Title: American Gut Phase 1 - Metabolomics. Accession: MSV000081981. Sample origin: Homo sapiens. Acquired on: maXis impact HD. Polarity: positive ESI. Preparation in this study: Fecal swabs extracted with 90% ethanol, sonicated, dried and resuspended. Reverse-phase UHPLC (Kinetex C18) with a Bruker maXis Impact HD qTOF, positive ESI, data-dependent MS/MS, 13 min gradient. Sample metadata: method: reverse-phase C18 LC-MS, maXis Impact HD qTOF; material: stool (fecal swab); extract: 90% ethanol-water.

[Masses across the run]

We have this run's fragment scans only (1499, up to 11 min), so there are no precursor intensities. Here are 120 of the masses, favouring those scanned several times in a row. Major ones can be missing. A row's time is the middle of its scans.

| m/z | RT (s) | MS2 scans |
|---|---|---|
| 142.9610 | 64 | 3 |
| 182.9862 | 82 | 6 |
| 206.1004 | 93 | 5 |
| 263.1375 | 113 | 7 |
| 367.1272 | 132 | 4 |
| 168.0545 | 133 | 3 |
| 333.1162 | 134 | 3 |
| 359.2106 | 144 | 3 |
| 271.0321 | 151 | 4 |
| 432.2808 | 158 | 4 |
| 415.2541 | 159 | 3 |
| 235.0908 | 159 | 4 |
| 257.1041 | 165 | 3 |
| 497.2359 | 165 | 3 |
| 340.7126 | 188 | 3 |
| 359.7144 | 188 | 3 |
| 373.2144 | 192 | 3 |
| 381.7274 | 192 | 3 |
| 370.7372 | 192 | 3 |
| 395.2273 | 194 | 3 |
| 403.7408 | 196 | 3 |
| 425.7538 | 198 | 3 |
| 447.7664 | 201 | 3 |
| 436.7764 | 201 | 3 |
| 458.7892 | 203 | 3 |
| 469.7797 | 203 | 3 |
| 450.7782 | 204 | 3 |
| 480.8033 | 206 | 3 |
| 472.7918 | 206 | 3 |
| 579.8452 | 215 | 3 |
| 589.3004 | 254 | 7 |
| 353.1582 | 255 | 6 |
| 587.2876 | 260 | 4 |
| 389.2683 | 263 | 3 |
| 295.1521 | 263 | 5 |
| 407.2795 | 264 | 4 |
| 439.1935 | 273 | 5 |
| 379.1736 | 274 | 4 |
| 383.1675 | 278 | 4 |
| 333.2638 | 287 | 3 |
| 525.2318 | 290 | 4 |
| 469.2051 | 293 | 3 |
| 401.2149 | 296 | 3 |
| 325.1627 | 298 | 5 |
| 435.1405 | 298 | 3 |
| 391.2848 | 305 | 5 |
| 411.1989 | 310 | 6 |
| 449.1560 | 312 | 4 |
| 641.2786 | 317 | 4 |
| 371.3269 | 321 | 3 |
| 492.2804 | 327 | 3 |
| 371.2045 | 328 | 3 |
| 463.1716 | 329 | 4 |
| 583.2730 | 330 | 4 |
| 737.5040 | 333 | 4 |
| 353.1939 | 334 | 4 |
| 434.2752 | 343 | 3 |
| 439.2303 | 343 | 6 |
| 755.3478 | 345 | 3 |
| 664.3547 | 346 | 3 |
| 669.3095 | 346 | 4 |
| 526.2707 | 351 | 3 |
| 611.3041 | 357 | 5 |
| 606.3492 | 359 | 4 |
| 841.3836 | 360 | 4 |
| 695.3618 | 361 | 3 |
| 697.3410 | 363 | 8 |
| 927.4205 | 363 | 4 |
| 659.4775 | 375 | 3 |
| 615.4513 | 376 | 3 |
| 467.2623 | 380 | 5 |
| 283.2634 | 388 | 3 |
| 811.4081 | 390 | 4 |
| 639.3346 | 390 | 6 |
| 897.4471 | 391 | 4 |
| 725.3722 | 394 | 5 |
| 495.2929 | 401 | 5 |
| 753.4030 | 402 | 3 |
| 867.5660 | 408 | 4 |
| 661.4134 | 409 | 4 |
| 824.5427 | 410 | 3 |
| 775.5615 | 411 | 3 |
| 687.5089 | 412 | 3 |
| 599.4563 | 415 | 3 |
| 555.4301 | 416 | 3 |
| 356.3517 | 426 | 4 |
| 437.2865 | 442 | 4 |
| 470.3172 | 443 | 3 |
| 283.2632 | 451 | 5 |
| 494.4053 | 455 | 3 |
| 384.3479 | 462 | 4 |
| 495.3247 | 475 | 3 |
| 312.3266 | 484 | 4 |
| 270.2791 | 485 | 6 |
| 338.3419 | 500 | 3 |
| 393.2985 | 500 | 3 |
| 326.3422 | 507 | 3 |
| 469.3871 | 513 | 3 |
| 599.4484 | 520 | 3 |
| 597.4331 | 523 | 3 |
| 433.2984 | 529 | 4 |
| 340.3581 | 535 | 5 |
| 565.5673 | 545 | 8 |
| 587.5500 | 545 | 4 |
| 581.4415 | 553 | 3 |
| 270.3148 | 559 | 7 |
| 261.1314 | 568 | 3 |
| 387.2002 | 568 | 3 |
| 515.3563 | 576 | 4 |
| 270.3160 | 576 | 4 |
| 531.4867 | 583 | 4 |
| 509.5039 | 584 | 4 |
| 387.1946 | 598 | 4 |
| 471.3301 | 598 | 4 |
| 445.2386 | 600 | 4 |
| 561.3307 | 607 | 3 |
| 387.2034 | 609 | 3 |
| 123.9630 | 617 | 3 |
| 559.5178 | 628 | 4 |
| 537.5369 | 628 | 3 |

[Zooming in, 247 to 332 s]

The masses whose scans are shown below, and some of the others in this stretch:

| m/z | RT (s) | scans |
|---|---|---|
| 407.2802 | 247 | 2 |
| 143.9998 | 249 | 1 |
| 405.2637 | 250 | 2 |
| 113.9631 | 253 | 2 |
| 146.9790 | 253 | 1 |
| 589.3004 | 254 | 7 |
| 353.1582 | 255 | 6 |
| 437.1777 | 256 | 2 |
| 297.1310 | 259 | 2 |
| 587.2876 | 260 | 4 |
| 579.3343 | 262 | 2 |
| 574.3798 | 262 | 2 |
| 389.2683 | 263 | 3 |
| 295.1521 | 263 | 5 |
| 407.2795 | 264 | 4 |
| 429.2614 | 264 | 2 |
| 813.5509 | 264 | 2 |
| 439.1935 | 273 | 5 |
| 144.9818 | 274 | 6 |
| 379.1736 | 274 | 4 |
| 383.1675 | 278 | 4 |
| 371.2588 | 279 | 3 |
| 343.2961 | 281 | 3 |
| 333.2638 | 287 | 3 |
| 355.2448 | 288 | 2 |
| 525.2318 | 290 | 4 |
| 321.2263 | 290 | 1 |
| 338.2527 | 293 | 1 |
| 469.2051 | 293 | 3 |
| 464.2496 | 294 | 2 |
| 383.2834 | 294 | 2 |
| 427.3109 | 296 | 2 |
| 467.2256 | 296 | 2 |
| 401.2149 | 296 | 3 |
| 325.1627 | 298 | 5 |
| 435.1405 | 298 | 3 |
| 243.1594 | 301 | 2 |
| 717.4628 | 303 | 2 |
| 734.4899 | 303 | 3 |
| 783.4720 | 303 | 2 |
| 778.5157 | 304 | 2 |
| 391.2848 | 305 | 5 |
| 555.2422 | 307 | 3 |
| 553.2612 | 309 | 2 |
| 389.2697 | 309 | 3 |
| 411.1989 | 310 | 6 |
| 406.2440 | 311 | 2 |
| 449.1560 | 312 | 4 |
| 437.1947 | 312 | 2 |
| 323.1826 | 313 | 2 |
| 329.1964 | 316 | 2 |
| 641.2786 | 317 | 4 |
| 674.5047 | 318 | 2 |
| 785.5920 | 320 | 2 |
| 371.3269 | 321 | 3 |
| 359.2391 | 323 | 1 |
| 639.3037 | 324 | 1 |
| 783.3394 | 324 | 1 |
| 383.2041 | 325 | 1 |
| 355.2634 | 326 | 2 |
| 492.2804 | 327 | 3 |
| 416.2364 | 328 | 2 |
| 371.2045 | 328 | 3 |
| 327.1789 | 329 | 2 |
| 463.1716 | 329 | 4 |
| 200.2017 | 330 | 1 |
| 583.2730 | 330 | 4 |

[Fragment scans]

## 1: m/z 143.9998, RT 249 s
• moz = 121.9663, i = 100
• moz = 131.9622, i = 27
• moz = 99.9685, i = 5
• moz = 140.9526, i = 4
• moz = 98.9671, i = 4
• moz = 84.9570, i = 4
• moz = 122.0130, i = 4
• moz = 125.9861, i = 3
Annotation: Reads as inorganic or metal-containing ion.

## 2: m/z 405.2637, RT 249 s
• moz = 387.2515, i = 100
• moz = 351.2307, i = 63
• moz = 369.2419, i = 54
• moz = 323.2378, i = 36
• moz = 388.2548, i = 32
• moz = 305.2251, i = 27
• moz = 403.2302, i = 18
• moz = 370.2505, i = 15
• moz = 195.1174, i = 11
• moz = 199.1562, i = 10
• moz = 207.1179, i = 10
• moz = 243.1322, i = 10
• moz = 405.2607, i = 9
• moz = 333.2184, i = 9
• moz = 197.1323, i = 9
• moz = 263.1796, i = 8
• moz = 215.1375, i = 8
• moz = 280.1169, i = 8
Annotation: The ion is C24H37O5+.
Peak assignments: 195.1174: C15H15+; 197.1323: C15H17+; 305.2251: C23H29+; 323.2378: C23H31O+; 351.2307: C24H31O2+ loss of 3 H2O; 369.2419: C24H33O3+ loss of 2 H2O; 370.2505: C24H34O3+•; 387.2515: C24H35O4+ loss of H2O; 405.2607: precursor
Chance of each structure for C24H36O5 [M+H]+: 2beta,3beta-Dihydroxy-6-oxo-5alpha-chol-7-en-24-oic acid, CC(CCC(=O)O)C1CCC2C3=CC(=O)C4CC(O)C(O)CC4(C)C3CCC21C 0.12; 3alpha-Hydroxy-1,7-dioxo-5beta-cholan-24-oic Acid, CC(CCC(=O)O)C1CCC2C3C(=O)CC4CC(O)CC(=O)C4(C)C3CCC12C 0.06; CC(CCC(=O)O)C1CCC2C3C(=CC(=O)C12C)C1(C)CCC(O)CC1CC3O 0.05; none of these 0.77

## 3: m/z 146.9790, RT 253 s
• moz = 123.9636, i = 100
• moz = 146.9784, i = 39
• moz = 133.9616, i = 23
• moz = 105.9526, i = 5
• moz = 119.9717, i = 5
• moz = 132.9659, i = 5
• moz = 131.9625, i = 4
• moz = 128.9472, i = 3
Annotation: Reads as inorganic or metal-containing ion.

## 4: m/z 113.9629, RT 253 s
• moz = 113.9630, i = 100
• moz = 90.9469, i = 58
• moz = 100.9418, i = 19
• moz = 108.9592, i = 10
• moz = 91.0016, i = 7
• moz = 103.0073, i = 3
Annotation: Reads as inorganic or metal-containing ion. This scan alone may not settle the call.

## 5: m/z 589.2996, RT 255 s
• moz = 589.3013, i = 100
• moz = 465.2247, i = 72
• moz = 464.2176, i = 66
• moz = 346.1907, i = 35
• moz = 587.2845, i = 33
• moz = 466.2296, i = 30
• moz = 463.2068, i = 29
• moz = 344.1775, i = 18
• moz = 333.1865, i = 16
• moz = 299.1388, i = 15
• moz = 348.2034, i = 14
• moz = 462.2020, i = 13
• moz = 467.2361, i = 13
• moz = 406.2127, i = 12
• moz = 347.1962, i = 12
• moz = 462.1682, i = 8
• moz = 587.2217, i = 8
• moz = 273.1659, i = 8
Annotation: Ion C33H41N4O6+, likely [M+H]+ of C33H40N4O6; structure open. Class: Tetrapyrroles and derivatives.
Peak assignments: 299.1388: C17H19N2O3+; 344.1775: C24H24O2+•; 346.1907: C22H24N3O+; 348.2034: C19H28N2O4+•; 406.2127: C24H28N3O3+; 462.2020: C26H28N3O5+; 463.2068: C26H29N3O5+•; 464.2176: C26H30N3O5+; 465.2247: C28H33O6+; 589.3013: precursor
Chance of each structure for C33H40N4O6 [M+H]+: CC=C1C(=Cc2[nH]c(C=C3N=C(CC4NC(=O)C(CC)=C4C)C(C)=C3CCC(=O)O)c(CCC(=O)O)c2C)NC(=O)C1C (in silico) 0.11; none of these 0.89

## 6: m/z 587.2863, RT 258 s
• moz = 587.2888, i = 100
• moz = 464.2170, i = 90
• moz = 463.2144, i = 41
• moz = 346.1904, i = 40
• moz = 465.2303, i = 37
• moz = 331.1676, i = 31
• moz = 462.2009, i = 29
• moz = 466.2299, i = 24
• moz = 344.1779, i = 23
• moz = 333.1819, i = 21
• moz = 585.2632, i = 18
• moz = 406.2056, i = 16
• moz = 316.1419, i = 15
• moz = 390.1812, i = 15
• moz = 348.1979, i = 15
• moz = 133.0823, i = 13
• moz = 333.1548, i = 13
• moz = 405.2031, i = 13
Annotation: Ion C33H39N4O6+, likely [M+H]+ of C33H38N4O6; structure open. This scan alone may not settle the call.
Peak assignments: 331.1676: C23H23O2+; 333.1548: C16H21N4O4+; 333.1819: C18H25N2O4+; 344.1779: C24H24O2+•; 346.1904: C22H24N3O+; 390.1812: C23H24N3O3+; 406.2056: C28H26N2O+•; 462.2009: C26H28N3O5+; 463.2144: C31H29NO3+•; 464.2170: C26H30N3O5+; 465.2303: C29H29N4O2+; 466.2299: C26H32N3O5+; 587.2888: precursor

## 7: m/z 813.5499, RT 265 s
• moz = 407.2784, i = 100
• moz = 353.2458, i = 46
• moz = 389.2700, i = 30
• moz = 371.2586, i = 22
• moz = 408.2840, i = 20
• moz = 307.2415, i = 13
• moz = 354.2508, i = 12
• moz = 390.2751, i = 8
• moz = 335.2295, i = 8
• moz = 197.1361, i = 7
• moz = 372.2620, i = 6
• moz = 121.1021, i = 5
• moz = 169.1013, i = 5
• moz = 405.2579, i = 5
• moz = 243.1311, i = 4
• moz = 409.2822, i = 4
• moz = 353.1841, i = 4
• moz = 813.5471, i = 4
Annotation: The ion is C48H77O10+.
Peak assignments: 169.1013: C13H13+; 307.2415: C23H31+; 353.2458: C24H33O2+; 371.2586: C24H35O3+; 389.2700: C24H37O4+; 405.2579: C31H33+; 407.2784: C24H39O5+; 813.5471: precursor

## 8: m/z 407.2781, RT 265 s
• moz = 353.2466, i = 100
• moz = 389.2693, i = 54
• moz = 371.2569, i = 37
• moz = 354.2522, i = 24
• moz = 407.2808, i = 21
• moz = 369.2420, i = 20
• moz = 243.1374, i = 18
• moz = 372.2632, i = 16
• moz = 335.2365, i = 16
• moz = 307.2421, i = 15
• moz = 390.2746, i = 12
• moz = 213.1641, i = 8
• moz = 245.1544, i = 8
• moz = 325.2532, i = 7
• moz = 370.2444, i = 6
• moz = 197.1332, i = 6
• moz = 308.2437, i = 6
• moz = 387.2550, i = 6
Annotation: C24H38O5, [M+H]+: 3-alpha-7-beta-12-keto or an isomer (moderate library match). CC(CCC(=O)O)C1CCC2C3C(O)CC4CC(O)CCC4(C)C3CC(=O)C12C The isomer 7-Ketodeoxycholic acid (CC(CCC(=O)O)C1CCC2C3C(=O)CC4CC(O)CCC4(C)C3CC(O)C12C) fits about as well.
Peak assignments: 197.1332: C15H17+; 213.1641: C16H21+; 245.1544: C16H21O2+; 307.2421: C23H31+; 325.2532: C23H33O+; 335.2365: C24H31O+; 353.2466: C24H33O2+ loss of 3 H2O; 389.2693: C24H37O4+ loss of H2O; 407.2808: precursor

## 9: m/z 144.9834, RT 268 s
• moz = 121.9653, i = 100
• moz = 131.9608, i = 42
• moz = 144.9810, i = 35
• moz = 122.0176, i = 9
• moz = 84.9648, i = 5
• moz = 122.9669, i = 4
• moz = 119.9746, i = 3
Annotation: Reads as inorganic or metal-containing ion.

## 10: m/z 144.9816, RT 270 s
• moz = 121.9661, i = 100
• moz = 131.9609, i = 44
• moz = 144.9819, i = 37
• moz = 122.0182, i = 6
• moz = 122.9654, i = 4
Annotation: Reads as inorganic or metal-containing ion.

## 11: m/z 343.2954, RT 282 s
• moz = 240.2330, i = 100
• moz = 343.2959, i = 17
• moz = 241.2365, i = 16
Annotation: The ion is C19H39N2O3+.
Peak assignments: 240.2330: C15H30NO+; 343.2959: precursor

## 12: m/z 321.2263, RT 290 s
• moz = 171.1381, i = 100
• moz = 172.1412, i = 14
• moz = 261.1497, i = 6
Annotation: [M+H]+ of C16H32O6, probably 2-[2-[2-(2-hydroxyethoxy)ethoxy]ethoxy]ethyl octanoate, CCCCCCCC(=O)OCCOCCOCCOCCO. Class: Fatty Acyls. This scan alone may not settle the call.
Peak assignments: 171.1381: C10H19O2+ (*CCOC(=O)CCCCCCC)
Chance of each structure for C16H32O6 [M+H]+: 2-[2-[2-(2-hydroxyethoxy)ethoxy]ethoxy]ethyl octanoate, CCCCCCCC(=O)OCCOCCOCCOCCO 0.74; none of these 0.26

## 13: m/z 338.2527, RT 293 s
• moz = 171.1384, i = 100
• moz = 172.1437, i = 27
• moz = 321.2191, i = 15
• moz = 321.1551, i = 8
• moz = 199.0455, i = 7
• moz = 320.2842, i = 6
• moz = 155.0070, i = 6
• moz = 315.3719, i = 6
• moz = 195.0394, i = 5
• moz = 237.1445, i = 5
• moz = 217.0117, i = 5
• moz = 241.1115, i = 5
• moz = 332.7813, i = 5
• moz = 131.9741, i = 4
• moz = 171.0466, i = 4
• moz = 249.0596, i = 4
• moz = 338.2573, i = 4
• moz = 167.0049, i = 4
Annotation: Appears at about the same time as scan 12, and together they fit one molecule, C16H32O6, as [M+H]+ there and [M+NH4]+ here. That would make the ion C16H36NO6+.
Peak assignments: 171.1384: C10H19O2+

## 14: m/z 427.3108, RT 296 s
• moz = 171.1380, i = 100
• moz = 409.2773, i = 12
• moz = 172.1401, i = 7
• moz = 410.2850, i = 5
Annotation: Fragments with one fitting formula: 171.1380 C10H19O2+. Candidate ion formulas, none certain: C22H43N4O2S+ 0.37.

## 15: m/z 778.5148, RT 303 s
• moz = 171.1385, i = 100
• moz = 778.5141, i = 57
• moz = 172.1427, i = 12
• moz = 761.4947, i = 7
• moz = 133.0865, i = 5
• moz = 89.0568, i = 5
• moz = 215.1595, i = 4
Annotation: The ion is C36H76NO16+. Another ion of the same compound would help confirm this.
Peak assignments: 133.0865: C6H13O3+; 171.1385: C10H19O2+; 778.5141: precursor

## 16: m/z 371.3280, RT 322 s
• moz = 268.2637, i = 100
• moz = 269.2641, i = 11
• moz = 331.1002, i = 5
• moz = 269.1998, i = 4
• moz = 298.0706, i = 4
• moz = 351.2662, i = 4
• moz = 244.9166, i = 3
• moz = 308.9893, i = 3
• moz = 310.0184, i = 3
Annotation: The ion is C21H43N2O3+. This scan alone may not settle the call.
Peak assignments: 268.2637: C17H34NO+

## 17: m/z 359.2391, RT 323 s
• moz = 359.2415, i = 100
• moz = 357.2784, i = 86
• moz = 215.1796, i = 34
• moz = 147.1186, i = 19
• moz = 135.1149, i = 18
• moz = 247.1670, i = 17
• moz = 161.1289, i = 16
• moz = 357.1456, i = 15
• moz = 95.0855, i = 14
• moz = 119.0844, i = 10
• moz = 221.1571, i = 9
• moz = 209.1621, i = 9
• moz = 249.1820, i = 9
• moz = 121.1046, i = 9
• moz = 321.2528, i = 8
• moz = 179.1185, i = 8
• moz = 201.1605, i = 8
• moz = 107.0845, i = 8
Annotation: Fragments with one fitting formula: 107.0845 C8H11+, 95.0855 C7H11+.

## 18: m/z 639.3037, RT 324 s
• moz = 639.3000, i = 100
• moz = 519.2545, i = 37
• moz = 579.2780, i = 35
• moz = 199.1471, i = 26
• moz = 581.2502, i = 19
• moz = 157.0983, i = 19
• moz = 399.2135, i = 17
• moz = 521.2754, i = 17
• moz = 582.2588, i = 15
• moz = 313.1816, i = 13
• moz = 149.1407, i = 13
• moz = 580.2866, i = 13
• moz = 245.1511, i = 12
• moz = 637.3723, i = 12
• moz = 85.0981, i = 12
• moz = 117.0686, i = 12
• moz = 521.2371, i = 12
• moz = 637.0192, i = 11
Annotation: Unassigned.

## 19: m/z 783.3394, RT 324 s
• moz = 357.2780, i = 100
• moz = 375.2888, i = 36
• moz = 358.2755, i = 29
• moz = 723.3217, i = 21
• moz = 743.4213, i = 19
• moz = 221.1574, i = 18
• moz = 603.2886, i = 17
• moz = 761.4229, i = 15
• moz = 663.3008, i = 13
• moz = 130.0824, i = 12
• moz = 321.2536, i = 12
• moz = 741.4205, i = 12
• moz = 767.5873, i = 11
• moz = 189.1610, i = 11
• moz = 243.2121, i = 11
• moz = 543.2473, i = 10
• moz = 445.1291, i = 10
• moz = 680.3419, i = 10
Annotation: Ion formula probably C36H56NaO17+. This scan alone may not settle the call.
Peak assignments: 357.2780: C24H37O2+; 375.2888: C24H39O3+; 445.1291: C17H26NaO12+; 680.3419: C35H52O13+•

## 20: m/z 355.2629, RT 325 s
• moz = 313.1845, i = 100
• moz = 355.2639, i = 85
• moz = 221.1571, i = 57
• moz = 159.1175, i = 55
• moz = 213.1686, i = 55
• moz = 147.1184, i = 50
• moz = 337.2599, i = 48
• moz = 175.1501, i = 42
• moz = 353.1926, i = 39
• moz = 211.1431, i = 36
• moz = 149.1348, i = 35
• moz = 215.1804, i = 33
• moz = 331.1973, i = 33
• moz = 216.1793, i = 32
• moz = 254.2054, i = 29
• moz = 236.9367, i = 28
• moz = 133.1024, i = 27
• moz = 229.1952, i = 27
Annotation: Ion formula probably C24H35O2+. This scan alone may not settle the call. Much of the strong signal is not assigned to this ion.

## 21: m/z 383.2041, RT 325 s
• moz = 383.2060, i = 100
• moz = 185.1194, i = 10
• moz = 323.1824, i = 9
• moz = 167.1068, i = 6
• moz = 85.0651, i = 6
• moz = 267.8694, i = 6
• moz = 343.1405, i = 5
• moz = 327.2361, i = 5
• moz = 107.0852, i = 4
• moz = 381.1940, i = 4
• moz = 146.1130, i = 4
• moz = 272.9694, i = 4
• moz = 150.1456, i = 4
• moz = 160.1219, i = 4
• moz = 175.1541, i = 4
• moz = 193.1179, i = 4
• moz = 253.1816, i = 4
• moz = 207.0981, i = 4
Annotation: Ion formula probably C18H32NaO7+. This scan alone may not settle the call.

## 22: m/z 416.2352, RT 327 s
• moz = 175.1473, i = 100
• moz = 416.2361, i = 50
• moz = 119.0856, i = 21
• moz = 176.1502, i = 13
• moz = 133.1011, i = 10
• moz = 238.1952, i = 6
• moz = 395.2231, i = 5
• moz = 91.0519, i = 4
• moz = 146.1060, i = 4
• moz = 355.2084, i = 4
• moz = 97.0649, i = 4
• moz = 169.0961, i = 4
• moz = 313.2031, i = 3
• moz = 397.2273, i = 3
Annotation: Ion C23H34N3O2S+, likely [M+H]+ of C23H33N3O2S; structure open.
Peak assignments: 119.0856: C9H11+; 133.1011: C10H13+; 175.1473: C13H19+; 416.2361: precursor
Chance of each structure for C23H33N3O2S [M+H]+: Cc1cc(C(C)(C)C)cc(C)c1CN1CCN(c2ccc(S(N)(=O)=O)cc2)CC1 0.53; none of these 0.47

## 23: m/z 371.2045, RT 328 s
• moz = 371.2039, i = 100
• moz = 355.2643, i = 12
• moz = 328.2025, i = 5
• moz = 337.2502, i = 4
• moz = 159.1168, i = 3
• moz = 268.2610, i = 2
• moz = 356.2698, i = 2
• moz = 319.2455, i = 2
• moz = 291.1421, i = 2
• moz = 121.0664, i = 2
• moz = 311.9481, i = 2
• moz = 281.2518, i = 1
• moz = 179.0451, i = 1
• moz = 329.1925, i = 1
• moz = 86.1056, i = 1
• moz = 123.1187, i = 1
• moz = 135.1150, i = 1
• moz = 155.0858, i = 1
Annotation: Losses from the precursor: C2H2O to 329.1925. Fragments with one fitting formula: 159.1168 C12H15+, 155.0858 C12H11+.

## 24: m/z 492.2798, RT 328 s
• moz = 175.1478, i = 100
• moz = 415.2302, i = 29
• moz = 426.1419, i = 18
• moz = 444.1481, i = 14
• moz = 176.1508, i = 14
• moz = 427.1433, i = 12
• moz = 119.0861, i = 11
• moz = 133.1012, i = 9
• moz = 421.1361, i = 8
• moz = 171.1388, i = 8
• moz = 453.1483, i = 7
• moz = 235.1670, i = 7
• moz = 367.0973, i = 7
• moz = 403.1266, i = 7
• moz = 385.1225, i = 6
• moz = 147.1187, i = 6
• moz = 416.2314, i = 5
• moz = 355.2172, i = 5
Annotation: Ion C23H42NO10+, likely [M+NH4]+ of C23H38O10; structure open. This scan alone may not settle the call.
Peak assignments: 119.0861: C9H11+; 133.1012: C10H13+; 175.1478: C13H19+; 415.2302: C21H35O8+ loss of C2H7NO2

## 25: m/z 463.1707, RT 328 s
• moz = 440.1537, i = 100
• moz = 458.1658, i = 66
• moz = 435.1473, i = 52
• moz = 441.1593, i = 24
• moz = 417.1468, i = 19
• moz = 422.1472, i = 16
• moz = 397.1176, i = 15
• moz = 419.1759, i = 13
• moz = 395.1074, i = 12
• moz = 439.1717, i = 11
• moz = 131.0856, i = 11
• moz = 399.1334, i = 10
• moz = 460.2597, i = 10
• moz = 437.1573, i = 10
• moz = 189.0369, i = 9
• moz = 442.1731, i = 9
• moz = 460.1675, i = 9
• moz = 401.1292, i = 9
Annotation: Losses from the precursor: C5H8 to 395.1074. Fragments with one fitting formula: 131.0856 C10H11+.

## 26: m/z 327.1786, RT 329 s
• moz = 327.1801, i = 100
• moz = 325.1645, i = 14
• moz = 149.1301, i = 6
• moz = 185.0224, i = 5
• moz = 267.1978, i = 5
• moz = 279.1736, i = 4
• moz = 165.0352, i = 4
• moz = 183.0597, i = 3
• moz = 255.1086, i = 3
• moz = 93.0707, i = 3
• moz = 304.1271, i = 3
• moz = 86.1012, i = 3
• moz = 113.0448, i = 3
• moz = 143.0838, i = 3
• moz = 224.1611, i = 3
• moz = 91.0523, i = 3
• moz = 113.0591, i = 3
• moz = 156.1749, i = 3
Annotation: Losses from the precursor: CH4S to 279.1736. Fragments with one fitting formula: 156.1749 C10H22N+.

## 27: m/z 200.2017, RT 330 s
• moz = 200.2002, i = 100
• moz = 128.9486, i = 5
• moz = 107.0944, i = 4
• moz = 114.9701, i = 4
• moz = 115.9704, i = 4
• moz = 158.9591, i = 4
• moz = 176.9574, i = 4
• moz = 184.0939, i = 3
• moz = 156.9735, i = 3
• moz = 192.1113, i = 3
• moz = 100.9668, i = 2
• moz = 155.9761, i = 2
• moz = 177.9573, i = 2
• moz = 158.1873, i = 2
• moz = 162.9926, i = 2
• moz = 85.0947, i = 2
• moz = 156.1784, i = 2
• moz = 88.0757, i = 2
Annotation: Ion formula probably C12H26NO+. This scan alone may not settle the call.

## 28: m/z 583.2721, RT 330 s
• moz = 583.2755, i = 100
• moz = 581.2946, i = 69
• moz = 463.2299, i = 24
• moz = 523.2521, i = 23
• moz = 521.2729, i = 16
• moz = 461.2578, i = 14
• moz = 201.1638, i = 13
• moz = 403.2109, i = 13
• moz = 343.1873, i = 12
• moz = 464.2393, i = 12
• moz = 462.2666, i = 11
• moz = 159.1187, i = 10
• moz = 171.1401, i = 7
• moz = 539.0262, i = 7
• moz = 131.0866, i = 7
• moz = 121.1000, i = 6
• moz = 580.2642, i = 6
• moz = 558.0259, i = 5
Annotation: Ion formula probably C27H44NaO12+.

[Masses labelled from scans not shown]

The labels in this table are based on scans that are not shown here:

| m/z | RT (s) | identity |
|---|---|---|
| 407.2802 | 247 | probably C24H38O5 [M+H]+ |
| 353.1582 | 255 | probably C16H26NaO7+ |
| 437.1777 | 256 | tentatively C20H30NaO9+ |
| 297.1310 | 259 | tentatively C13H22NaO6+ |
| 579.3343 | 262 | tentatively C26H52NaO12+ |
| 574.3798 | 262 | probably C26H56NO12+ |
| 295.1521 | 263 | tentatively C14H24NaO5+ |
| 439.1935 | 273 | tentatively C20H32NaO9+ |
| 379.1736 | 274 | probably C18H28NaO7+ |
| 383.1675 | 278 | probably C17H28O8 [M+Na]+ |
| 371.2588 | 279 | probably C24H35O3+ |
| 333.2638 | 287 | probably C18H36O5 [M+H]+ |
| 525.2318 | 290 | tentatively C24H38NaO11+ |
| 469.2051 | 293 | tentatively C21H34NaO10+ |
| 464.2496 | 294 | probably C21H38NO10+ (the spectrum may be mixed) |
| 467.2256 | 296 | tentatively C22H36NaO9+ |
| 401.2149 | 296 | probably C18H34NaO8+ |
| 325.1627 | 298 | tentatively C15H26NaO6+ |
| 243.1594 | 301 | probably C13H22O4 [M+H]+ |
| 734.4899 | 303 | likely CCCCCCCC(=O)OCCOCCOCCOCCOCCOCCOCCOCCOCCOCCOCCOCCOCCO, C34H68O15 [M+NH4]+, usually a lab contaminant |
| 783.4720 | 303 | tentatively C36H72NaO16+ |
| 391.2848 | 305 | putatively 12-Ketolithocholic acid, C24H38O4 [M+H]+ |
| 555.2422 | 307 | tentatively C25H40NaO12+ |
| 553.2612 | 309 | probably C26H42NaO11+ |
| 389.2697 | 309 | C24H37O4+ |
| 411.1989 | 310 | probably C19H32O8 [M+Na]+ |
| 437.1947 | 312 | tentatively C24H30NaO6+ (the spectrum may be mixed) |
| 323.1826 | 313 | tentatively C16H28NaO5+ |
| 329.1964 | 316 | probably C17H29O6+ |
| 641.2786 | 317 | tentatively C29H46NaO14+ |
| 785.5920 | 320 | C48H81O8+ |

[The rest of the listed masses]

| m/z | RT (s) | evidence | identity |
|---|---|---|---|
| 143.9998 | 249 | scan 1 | probably an inorganic or metal-containing ion |
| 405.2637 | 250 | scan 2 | C24H37O5+ |
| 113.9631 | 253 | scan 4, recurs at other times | probably an inorganic or metal-containing ion (perhaps background, or a peak's tail) |
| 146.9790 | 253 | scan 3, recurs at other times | probably an inorganic or metal-containing ion (perhaps background, or a peak's tail) |
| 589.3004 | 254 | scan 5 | probably C33H40N4O6 [M+H]+ |
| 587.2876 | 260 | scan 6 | probably C33H38N4O6 [M+H]+ |
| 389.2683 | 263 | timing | probably [M+H-H2O]+ of the molecule that gives 407.2795 (tentatively 3-alpha-7-beta-12-keto or an isomer) |
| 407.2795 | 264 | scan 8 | tentatively 3-alpha-7-beta-12-keto or an isomer, C24H38O5 [M+H]+ |
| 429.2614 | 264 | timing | probably [M+Na]+ of the molecule that gives 407.2795 (tentatively 3-alpha-7-beta-12-keto or an isomer) |
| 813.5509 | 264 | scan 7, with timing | probably [2M+H]+ of the molecule that gives 407.2795 (tentatively 3-alpha-7-beta-12-keto or an isomer) |
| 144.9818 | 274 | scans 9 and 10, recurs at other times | probably an inorganic or metal-containing ion (perhaps background, or a peak's tail) |
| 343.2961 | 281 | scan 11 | C19H39N2O3+ |
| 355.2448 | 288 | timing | probably [M+Na]+ of the molecule that gives 333.2638 (C18H36O5) |
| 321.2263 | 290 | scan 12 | likely 2-[2-[2-(2-hydroxyethoxy)ethoxy]ethoxy]ethyl octanoate, C16H32O6 [M+H]+, usually a lab contaminant |
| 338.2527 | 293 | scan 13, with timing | probably [M+NH4]+ of the molecule that gives 321.2263 (C16H32O6), usually a lab contaminant |
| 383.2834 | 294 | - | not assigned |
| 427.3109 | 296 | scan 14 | not assigned |
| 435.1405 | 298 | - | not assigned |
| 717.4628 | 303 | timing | probably [M+H]+ of the molecule that gives 734.4899 (C34H68O15), usually a lab contaminant |
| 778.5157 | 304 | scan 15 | probably C36H76NO16+ |
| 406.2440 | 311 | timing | probably [M+NH4]+ of the molecule that gives 411.1989 (C19H32O8) |
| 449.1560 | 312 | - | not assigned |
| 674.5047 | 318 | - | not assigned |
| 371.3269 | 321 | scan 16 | probably C21H43N2O3+ |
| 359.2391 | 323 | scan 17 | not assigned |
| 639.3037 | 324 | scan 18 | not assigned |
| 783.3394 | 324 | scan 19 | tentatively C36H56NaO17+ |
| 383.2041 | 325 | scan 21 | tentatively C18H32NaO7+ |
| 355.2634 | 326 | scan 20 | tentatively C24H35O2+ (the spectrum may be mixed) |
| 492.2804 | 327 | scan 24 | probably C23H38O10 [M+NH4]+ |
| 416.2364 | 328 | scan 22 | probably C23H33N3O2S [M+H]+ |
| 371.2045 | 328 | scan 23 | not assigned |
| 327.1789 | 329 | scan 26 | not assigned |
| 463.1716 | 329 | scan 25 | not assigned |
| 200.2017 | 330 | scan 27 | tentatively C12H26NO+ |
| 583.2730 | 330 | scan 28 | tentatively C27H44NaO12+ |

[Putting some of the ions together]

- At 264 s, 4 masses probably come from one molecule, tentatively 3-alpha-7-beta-12-keto or an isomer (C24H38O5): 407.2795 [M+H]+, 429.2614 [M+Na]+, 389.2683 [M+H-H2O]+ and 813.5509 [2M+H]+.
- At 287 s, 2 masses probably come from one molecule, C18H36O5: 333.2638 [M+H]+ and 355.2448 [M+Na]+.
- At 290 s, 2 masses probably come from one molecule, likely 2-[2-[2-(2-hydroxyethoxy)ethoxy]ethoxy]ethyl octanoate (C16H32O6), usually a lab contaminant: 321.2263 [M+H]+ and 338.2527 [M+NH4]+.
- At 303 s, 2 masses probably come from one molecule, likely CCCCCCCC(=O)OCCOCCOCCOCCOCCOCCOCCOCCOCCOCCOCCOCCOCCO (C34H68O15), usually a lab contaminant: 734.4899 [M+NH4]+ and 717.4628 [M+H]+.
- At 310 s, 2 masses probably come from one molecule, C19H32O8: 411.1989 [M+Na]+ and 406.2440 [M+NH4]+.